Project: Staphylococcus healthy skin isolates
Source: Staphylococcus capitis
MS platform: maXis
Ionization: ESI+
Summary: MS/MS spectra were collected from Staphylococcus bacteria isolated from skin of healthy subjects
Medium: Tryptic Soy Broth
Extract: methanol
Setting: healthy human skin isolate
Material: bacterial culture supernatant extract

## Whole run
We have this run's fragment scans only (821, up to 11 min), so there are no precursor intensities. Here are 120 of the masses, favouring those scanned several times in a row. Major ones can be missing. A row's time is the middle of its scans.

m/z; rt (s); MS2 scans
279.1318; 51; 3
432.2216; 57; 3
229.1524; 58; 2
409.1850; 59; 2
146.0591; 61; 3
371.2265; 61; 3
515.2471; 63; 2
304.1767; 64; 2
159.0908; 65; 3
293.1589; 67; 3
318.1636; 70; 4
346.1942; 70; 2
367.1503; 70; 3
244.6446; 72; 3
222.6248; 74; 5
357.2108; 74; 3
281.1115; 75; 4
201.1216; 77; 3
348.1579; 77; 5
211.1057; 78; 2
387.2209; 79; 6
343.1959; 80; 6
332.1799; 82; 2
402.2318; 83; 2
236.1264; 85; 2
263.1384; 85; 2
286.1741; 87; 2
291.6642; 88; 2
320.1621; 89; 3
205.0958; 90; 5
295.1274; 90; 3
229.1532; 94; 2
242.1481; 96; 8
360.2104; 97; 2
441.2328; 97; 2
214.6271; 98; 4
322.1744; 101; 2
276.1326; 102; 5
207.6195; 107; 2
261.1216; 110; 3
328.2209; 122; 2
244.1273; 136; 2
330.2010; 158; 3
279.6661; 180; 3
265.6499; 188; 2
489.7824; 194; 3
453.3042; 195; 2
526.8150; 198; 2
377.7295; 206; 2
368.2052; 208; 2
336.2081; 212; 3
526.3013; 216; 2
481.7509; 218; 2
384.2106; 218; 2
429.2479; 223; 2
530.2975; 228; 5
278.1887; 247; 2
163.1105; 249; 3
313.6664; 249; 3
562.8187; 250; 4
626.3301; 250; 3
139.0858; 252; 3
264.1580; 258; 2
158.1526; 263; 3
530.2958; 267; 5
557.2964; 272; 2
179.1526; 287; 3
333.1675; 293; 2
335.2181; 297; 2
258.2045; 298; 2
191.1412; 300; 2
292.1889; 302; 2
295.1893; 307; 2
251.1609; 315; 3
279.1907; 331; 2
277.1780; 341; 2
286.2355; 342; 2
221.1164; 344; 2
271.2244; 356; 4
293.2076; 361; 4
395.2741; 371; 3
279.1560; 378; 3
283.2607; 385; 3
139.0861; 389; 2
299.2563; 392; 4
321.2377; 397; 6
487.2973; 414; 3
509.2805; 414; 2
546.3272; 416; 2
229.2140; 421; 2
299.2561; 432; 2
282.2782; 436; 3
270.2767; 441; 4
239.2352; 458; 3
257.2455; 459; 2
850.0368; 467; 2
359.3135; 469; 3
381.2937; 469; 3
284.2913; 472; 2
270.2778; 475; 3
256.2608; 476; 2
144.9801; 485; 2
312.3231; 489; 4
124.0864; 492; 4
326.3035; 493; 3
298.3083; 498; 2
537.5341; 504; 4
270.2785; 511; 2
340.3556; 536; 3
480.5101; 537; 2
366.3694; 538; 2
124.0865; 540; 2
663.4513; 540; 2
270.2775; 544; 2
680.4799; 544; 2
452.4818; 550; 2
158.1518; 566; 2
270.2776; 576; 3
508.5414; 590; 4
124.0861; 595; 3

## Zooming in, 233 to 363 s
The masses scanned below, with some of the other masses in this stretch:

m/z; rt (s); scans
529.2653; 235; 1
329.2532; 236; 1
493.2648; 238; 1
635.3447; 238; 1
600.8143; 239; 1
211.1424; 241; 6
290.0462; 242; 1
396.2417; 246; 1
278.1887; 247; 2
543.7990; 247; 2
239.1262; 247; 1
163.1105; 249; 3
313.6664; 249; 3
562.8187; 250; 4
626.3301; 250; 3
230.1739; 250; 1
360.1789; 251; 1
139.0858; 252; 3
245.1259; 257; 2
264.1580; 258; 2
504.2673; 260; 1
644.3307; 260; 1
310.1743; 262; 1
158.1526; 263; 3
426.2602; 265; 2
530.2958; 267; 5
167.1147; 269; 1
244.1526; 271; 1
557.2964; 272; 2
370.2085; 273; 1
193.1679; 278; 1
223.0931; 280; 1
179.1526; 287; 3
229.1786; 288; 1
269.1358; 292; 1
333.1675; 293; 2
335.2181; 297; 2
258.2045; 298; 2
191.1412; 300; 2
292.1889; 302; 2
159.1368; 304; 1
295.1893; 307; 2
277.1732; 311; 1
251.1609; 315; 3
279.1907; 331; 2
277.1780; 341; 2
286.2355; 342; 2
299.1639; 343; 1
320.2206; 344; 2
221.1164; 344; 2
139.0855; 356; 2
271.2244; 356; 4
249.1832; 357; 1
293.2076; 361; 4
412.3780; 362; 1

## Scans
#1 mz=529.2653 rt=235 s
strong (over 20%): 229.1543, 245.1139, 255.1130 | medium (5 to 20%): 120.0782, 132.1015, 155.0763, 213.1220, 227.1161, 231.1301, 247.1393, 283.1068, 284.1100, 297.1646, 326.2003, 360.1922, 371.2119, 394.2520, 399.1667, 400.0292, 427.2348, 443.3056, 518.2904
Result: Tentative composition C27H37N4O7+. Another ion of the same compound would help confirm this. Estimated probability 0.67.
Assigned peaks: 427.2348: C23H31N4O4+ (loss of C4H6O3); 394.2520: C24H32N3O2+ (loss of C3H5NO5); 371.2119: C25H27N2O+; 297.1646: C11H25N2O7+; 284.1100: C13H18NO6+; 283.1068: C16H15N2O3+; 255.1130: C15H15N2O2+; 247.1393: C9H19N4O4+; 245.1139: C10H17N2O5+; 229.1543: C11H21N2O3+; 213.1220: C10H17N2O3+; 132.1015: C6H14NO2+

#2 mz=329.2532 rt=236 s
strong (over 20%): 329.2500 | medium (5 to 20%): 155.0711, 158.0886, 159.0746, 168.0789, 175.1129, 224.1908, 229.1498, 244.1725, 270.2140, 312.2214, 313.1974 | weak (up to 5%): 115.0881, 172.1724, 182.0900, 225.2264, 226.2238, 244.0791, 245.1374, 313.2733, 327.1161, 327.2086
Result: The ion is C16H33N4O3+. This scan alone may not settle the call.

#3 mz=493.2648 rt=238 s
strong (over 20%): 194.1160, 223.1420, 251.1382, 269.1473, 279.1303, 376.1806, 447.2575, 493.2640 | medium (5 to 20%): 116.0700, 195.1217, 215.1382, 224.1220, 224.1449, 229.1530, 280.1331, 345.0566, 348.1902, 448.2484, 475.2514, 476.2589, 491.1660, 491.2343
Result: Likely formula C24H36N4O7 ([M+H]+, ion C24H37N4O7+). Estimated probability 0.84.
Assigned peaks: 493.2640: C24H37N4O7+ precursor; 475.2514: C24H35N4O6+ (loss of H2O); 448.2484: C23H34N3O6+ (loss of CH3NO); 447.2575: C23H35N4O5+ (loss of CH2O2); 348.1902: C18H26N3O4+ (loss of C6H11NO3); 251.1382: C13H19N2O3+; 229.1530: C11H21N2O3+; 224.1220: C7H18N3O5+; 215.1382: C10H19N2O3+; 194.1160: C11H16NO2+; 116.0700: C5H10NO2+

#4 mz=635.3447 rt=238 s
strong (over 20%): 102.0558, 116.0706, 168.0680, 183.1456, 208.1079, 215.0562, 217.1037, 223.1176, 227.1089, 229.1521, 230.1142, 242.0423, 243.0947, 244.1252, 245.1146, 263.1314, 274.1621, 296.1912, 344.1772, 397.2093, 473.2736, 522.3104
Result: Fragments with one fitting formula: 116.0706 C5H10NO2+, 102.0558 C4H8NO2+.

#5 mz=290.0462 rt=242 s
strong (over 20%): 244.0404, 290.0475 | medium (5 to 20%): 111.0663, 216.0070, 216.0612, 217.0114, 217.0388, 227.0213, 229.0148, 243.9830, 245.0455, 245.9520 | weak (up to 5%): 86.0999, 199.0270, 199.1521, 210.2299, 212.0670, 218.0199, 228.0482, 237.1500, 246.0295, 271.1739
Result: Likely formula C14H11NO4S ([M+H]+, ion C14H12NO4S+). This scan alone may not settle the call. Estimated probability 0.81.
Assigned peaks: 290.0475: C14H12NO4S+ precursor; 244.0404: C13H10NO2S+ (loss of CH2O2); 228.0482: C13H10NOS+ (loss of CH2O3)

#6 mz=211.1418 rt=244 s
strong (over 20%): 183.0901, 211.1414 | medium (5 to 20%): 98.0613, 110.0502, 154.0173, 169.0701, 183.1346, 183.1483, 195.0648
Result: Tentative composition C11H19N2O2+. This scan alone may not settle the call.

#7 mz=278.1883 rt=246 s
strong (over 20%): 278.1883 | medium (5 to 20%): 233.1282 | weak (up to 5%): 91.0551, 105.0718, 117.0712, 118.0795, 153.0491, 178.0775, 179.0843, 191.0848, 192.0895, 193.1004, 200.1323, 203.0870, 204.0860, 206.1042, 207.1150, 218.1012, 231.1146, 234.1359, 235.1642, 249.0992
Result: The ion is C20H24N+.

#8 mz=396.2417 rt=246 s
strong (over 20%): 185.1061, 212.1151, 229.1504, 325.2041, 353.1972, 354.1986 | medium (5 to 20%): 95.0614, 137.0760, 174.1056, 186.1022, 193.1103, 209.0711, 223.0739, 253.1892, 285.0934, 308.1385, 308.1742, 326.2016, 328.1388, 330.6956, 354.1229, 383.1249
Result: Mass differences fit C3H6 to 354.1986. Fragments with one fitting formula: 95.0614 C5H7N2+.

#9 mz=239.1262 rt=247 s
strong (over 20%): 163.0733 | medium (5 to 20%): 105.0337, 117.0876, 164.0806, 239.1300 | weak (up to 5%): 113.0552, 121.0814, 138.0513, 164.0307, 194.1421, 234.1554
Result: Likely formula C13H18O4 ([M+H]+, ion C13H19O4+). Estimated probability 0.93. Class: Benzene and substituted derivatives. This scan alone may not settle the call.
Chance of each structure for C13H18O4 [M+H]+: 1-(2-hydroxypropoxy)propan-2-yl benzoate, CC(O)COCC(C)OC(=O)c1ccccc1: 17%; 1-(1-hydroxypropan-2-yloxy)propan-2-yl benzoate, CC(CO)OCC(C)OC(=O)c1ccccc1: 8%; 2-(2-hydroxypropoxy)propyl benzoate, CC(O)COC(C)COC(=O)c1ccccc1: 8%; 3-(3-hydroxypropoxy)propyl benzoate, O=C(OCCCOCCCO)c1ccccc1: 5%; 2-(1-hydroxypropan-2-yloxy)propyl benzoate, CC(CO)OC(C)COC(=O)c1ccccc1: 4%; none of these: 58%
Assigned peaks: 239.1300: C13H19O4+ precursor; 163.0733: C10H11O2+ (loss of C3H8O2); 105.0337: C7H5O+ (loss of C6H14O3)

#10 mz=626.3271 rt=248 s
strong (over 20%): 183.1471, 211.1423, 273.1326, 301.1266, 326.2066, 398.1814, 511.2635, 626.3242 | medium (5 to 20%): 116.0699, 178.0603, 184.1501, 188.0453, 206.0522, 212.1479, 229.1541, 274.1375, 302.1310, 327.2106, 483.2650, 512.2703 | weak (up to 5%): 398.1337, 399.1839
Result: Likely formula C31H43N7O7 ([M+H]+, ion C31H44N7O7+). Estimated probability 0.74.
Assigned peaks: 626.3242: C31H44N7O7+ precursor; 229.1541: C11H21N2O3+; 188.0453: C9H6N3O2+; 178.0603: C8H8N3O2+; 116.0699: C5H10NO2+

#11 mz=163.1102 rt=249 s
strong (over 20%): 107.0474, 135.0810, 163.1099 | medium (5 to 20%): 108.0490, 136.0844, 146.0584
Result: The ion is C11H15O+. Estimated probability 1.00.
Chance of each structure for C11H16O2 [M+H-H2O]+: 1-(4-ethoxyphenyl)propan-1-ol, CCOc1ccc(C(O)CC)cc1: 18%; none of these: 82%
Assigned peaks: 163.1099: C11H15O+ precursor; 135.0810: C9H11O+ (loss of C2H4); 107.0474: C7H7O+ (loss of C4H8)

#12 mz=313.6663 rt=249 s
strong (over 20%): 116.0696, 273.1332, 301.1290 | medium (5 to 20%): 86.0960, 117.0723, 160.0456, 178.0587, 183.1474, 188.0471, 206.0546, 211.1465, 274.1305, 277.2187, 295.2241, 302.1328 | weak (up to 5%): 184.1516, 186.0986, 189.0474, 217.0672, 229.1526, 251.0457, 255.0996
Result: Fragments with one fitting formula: 86.0960 C5H12N+.

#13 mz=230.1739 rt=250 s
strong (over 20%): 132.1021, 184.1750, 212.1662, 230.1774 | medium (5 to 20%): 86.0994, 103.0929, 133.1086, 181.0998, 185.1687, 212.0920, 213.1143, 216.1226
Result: Likely formula C12H23NO3 ([M+H]+, ion C12H24NO3+). This scan alone may not settle the call. Estimated probability 0.92.
Assigned peaks: 230.1774: C12H24NO3+ precursor; 212.1662: C12H22NO2+ (loss of H2O); 132.1021: C6H14NO2+ (loss of C6H10O)

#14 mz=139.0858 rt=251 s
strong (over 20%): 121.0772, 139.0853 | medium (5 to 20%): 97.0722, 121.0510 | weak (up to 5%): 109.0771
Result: Likely formula C7H10N2O ([M+H]+, ion C7H11N2O+). Estimated probability 0.90.
Chance of each structure for C7H10N2O [M+H]+: 1-(3-methyl-1,2-dihydropyrazin-6-yl)ethanone, CC(=O)C1=CN=C(C)CN1: 40%; 3-(2-methyl-1H-imidazol-5-yl)prop-2-en-1-ol, Cc1ncc(C=CCO)[nH]1: 7%; 1,3a,5,6,7,7a-hexahydroindazol-4-one, O=C1CCCC2NN=CC12: 6%; none of these: 47%
Assigned peaks: 139.0853: C7H11N2O+ precursor; 121.0772: C7H9N2+ (loss of H2O); 109.0771: C6H9N2+ (loss of CH2O)

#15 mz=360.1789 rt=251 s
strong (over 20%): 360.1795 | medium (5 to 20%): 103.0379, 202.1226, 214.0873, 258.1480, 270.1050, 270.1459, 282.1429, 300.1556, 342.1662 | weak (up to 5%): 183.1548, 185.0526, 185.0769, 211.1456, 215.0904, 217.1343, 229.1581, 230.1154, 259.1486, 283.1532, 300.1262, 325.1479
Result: Tentative composition C20H26NO5+. Estimated probability 0.56.
Chance of each structure for C20H25NO5 [M+H]+: COc1cc2c(cc1OC)C13CCCCC1CC(=O)N3CC2OC(C)=O: 6%; CCC(C)C=C(C)C=Cc1cc2c(cn1)C(=O)C(C)(O)C2(O)C(=O)OC: 5%; none of these: 89%
Assigned peaks: 360.1795: C20H26NO5+ precursor; 342.1662: C20H24NO4+ (loss of H2O); 300.1556: C18H22NO3+ (loss of C2H4O2); 300.1262: C17H18NO4+ (loss of C3H8O); 283.1532: C15H23O5+ (loss of C5H3N); 258.1480: C16H20NO2+ (loss of C4H6O3); 230.1154: C14H16NO2+ (loss of C6H10O3); 229.1581: C16H21O+ (loss of C4H5NO4); 215.0904: C10H15O5+ (loss of C10H11N); 214.0873: C13H12NO2+ (loss of C7H14O3); 211.1456: C16H19+ (loss of C4H7NO5); 202.1226: C13H16NO+ (loss of C7H10O4); 103.0379: C4H7O3+

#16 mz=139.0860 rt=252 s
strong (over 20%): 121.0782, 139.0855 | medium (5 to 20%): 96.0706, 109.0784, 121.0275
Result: The ion is C7H11N2O+. This scan alone may not settle the call.

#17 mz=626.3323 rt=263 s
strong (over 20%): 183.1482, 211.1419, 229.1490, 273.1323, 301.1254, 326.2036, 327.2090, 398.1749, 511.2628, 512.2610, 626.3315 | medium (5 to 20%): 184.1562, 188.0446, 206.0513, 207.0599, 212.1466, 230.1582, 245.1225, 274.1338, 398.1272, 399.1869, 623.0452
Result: Likely formula C31H43N7O7 ([M+H]+, ion C31H44N7O7+). Estimated probability 0.94.
Assigned peaks: 626.3315: C31H44N7O7+ precursor; 398.1272: C21H20NO7+; 230.1582: C9H20N5O2+; 188.0446: C9H6N3O2+; 184.1562: C8H18N5+; 183.1482: C10H19N2O+

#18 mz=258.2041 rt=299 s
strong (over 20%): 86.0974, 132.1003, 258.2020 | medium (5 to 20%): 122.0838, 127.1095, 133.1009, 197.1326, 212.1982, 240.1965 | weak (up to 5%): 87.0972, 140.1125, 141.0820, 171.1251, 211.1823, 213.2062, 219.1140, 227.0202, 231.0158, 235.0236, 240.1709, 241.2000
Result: C14H27NO3, [M+H]+: Leu-C8:0 or an isomer (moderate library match). CCCCCCCC(=O)NC(CC(C)C)C(=O)O.
Assigned peaks: 240.1965: C14H26NO2+ (loss of H2O); 212.1982: C13H26NO+ (loss of CH2O2); 132.1003: C6H14NO2+ (loss of C8H14O); 86.0974: C5H12N+ (loss of C9H16O3)

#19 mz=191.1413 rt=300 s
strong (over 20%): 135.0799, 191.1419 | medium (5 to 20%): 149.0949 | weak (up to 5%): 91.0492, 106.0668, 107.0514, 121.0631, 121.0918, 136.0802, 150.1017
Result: The ion is C13H19O+. Estimated probability 1.00.
Assigned peaks: 191.1419: C13H19O+ precursor; 149.0949: C10H13O+ (loss of C3H6); 135.0799: C9H11O+ (loss of C4H8); 121.0631: C8H9O+ (loss of C5H10)

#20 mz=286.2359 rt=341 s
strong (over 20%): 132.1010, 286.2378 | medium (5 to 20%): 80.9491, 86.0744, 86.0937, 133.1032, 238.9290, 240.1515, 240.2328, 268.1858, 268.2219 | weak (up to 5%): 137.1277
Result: Likely formula C16H31NO3 ([M+H]+, ion C16H32NO3+). Estimated probability 0.90.
Chance of each structure for C16H31NO3 [M+H]+: Leu-C10:0, CCCCCCCCCC(=O)NC(CC(C)C)C(=O)O: 17%; none of these: 83%
Assigned peaks: 286.2378: C16H32NO3+ precursor; 240.2328: C15H30NO+ (loss of CH2O2); 132.1010: C6H14NO2+ (loss of C10H18O)

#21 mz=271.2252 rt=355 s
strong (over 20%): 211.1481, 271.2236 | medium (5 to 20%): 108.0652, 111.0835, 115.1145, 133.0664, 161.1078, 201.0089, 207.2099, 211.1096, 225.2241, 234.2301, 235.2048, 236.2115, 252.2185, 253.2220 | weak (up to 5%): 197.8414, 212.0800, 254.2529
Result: Tentative composition C16H31O3+. This scan alone may not settle the call.

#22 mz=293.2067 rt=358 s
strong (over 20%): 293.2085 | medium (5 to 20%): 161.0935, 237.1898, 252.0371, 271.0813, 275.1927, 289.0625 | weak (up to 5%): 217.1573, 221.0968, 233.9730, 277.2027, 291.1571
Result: Tentative composition C18H29O3+. This scan alone may not settle the call.

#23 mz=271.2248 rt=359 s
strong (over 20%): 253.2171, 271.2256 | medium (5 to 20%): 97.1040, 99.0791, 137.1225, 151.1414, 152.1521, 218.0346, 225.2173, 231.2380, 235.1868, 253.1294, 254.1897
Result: Tentative composition C16H31O3+. This scan alone may not settle the call.

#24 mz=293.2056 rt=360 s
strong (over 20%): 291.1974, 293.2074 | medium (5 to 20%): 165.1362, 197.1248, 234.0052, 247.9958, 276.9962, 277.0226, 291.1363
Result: Tentative composition C16H30NaO3+. Another ion of the same compound would help confirm this.

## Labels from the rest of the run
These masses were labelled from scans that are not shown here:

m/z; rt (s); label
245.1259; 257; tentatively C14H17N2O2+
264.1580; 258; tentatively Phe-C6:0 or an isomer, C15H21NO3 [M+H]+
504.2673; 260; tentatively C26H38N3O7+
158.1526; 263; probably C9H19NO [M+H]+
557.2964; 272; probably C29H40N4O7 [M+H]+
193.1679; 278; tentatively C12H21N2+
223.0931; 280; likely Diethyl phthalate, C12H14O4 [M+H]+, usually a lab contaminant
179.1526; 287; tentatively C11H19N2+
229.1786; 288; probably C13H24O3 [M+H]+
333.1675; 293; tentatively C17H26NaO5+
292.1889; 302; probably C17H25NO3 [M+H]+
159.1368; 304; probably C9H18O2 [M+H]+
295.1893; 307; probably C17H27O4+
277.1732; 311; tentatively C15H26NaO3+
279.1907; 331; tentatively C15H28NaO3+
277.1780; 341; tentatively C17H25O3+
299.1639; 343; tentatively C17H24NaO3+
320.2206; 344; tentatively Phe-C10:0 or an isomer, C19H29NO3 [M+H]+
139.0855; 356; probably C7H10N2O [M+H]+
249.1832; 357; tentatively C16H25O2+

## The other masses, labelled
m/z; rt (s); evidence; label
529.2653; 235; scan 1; tentatively C27H37N4O7+
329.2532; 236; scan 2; probably C16H33N4O3+
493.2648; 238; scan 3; probably C24H36N4O7 [M+H]+
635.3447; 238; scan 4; no label
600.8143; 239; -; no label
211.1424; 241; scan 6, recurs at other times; tentatively C11H19N2O2+ (perhaps background, or a peak's tail)
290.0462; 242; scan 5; probably C14H11NO4S [M+H]+
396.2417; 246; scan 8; no label
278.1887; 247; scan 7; probably C20H24N+
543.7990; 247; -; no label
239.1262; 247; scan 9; probably C13H18O4 [M+H]+
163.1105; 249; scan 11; C11H15O+
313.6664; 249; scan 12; no label
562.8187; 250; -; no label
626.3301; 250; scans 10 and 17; probably C31H43N7O7 [M+H]+
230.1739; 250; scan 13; probably C12H23NO3 [M+H]+
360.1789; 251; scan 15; tentatively C20H26NO5+
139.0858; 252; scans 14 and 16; probably C7H10N2O [M+H]+
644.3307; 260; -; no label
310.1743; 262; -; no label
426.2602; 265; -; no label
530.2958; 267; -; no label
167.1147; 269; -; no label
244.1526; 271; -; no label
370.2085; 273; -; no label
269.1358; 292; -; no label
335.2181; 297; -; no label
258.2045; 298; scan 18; tentatively Leu-C8:0 or an isomer, C14H27NO3 [M+H]+
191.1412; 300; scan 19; C13H19O+
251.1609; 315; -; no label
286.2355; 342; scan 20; probably C16H31NO3 [M+H]+
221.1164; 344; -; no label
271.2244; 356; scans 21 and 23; tentatively C16H31O3+
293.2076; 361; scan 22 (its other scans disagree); tentatively C18H29O3+
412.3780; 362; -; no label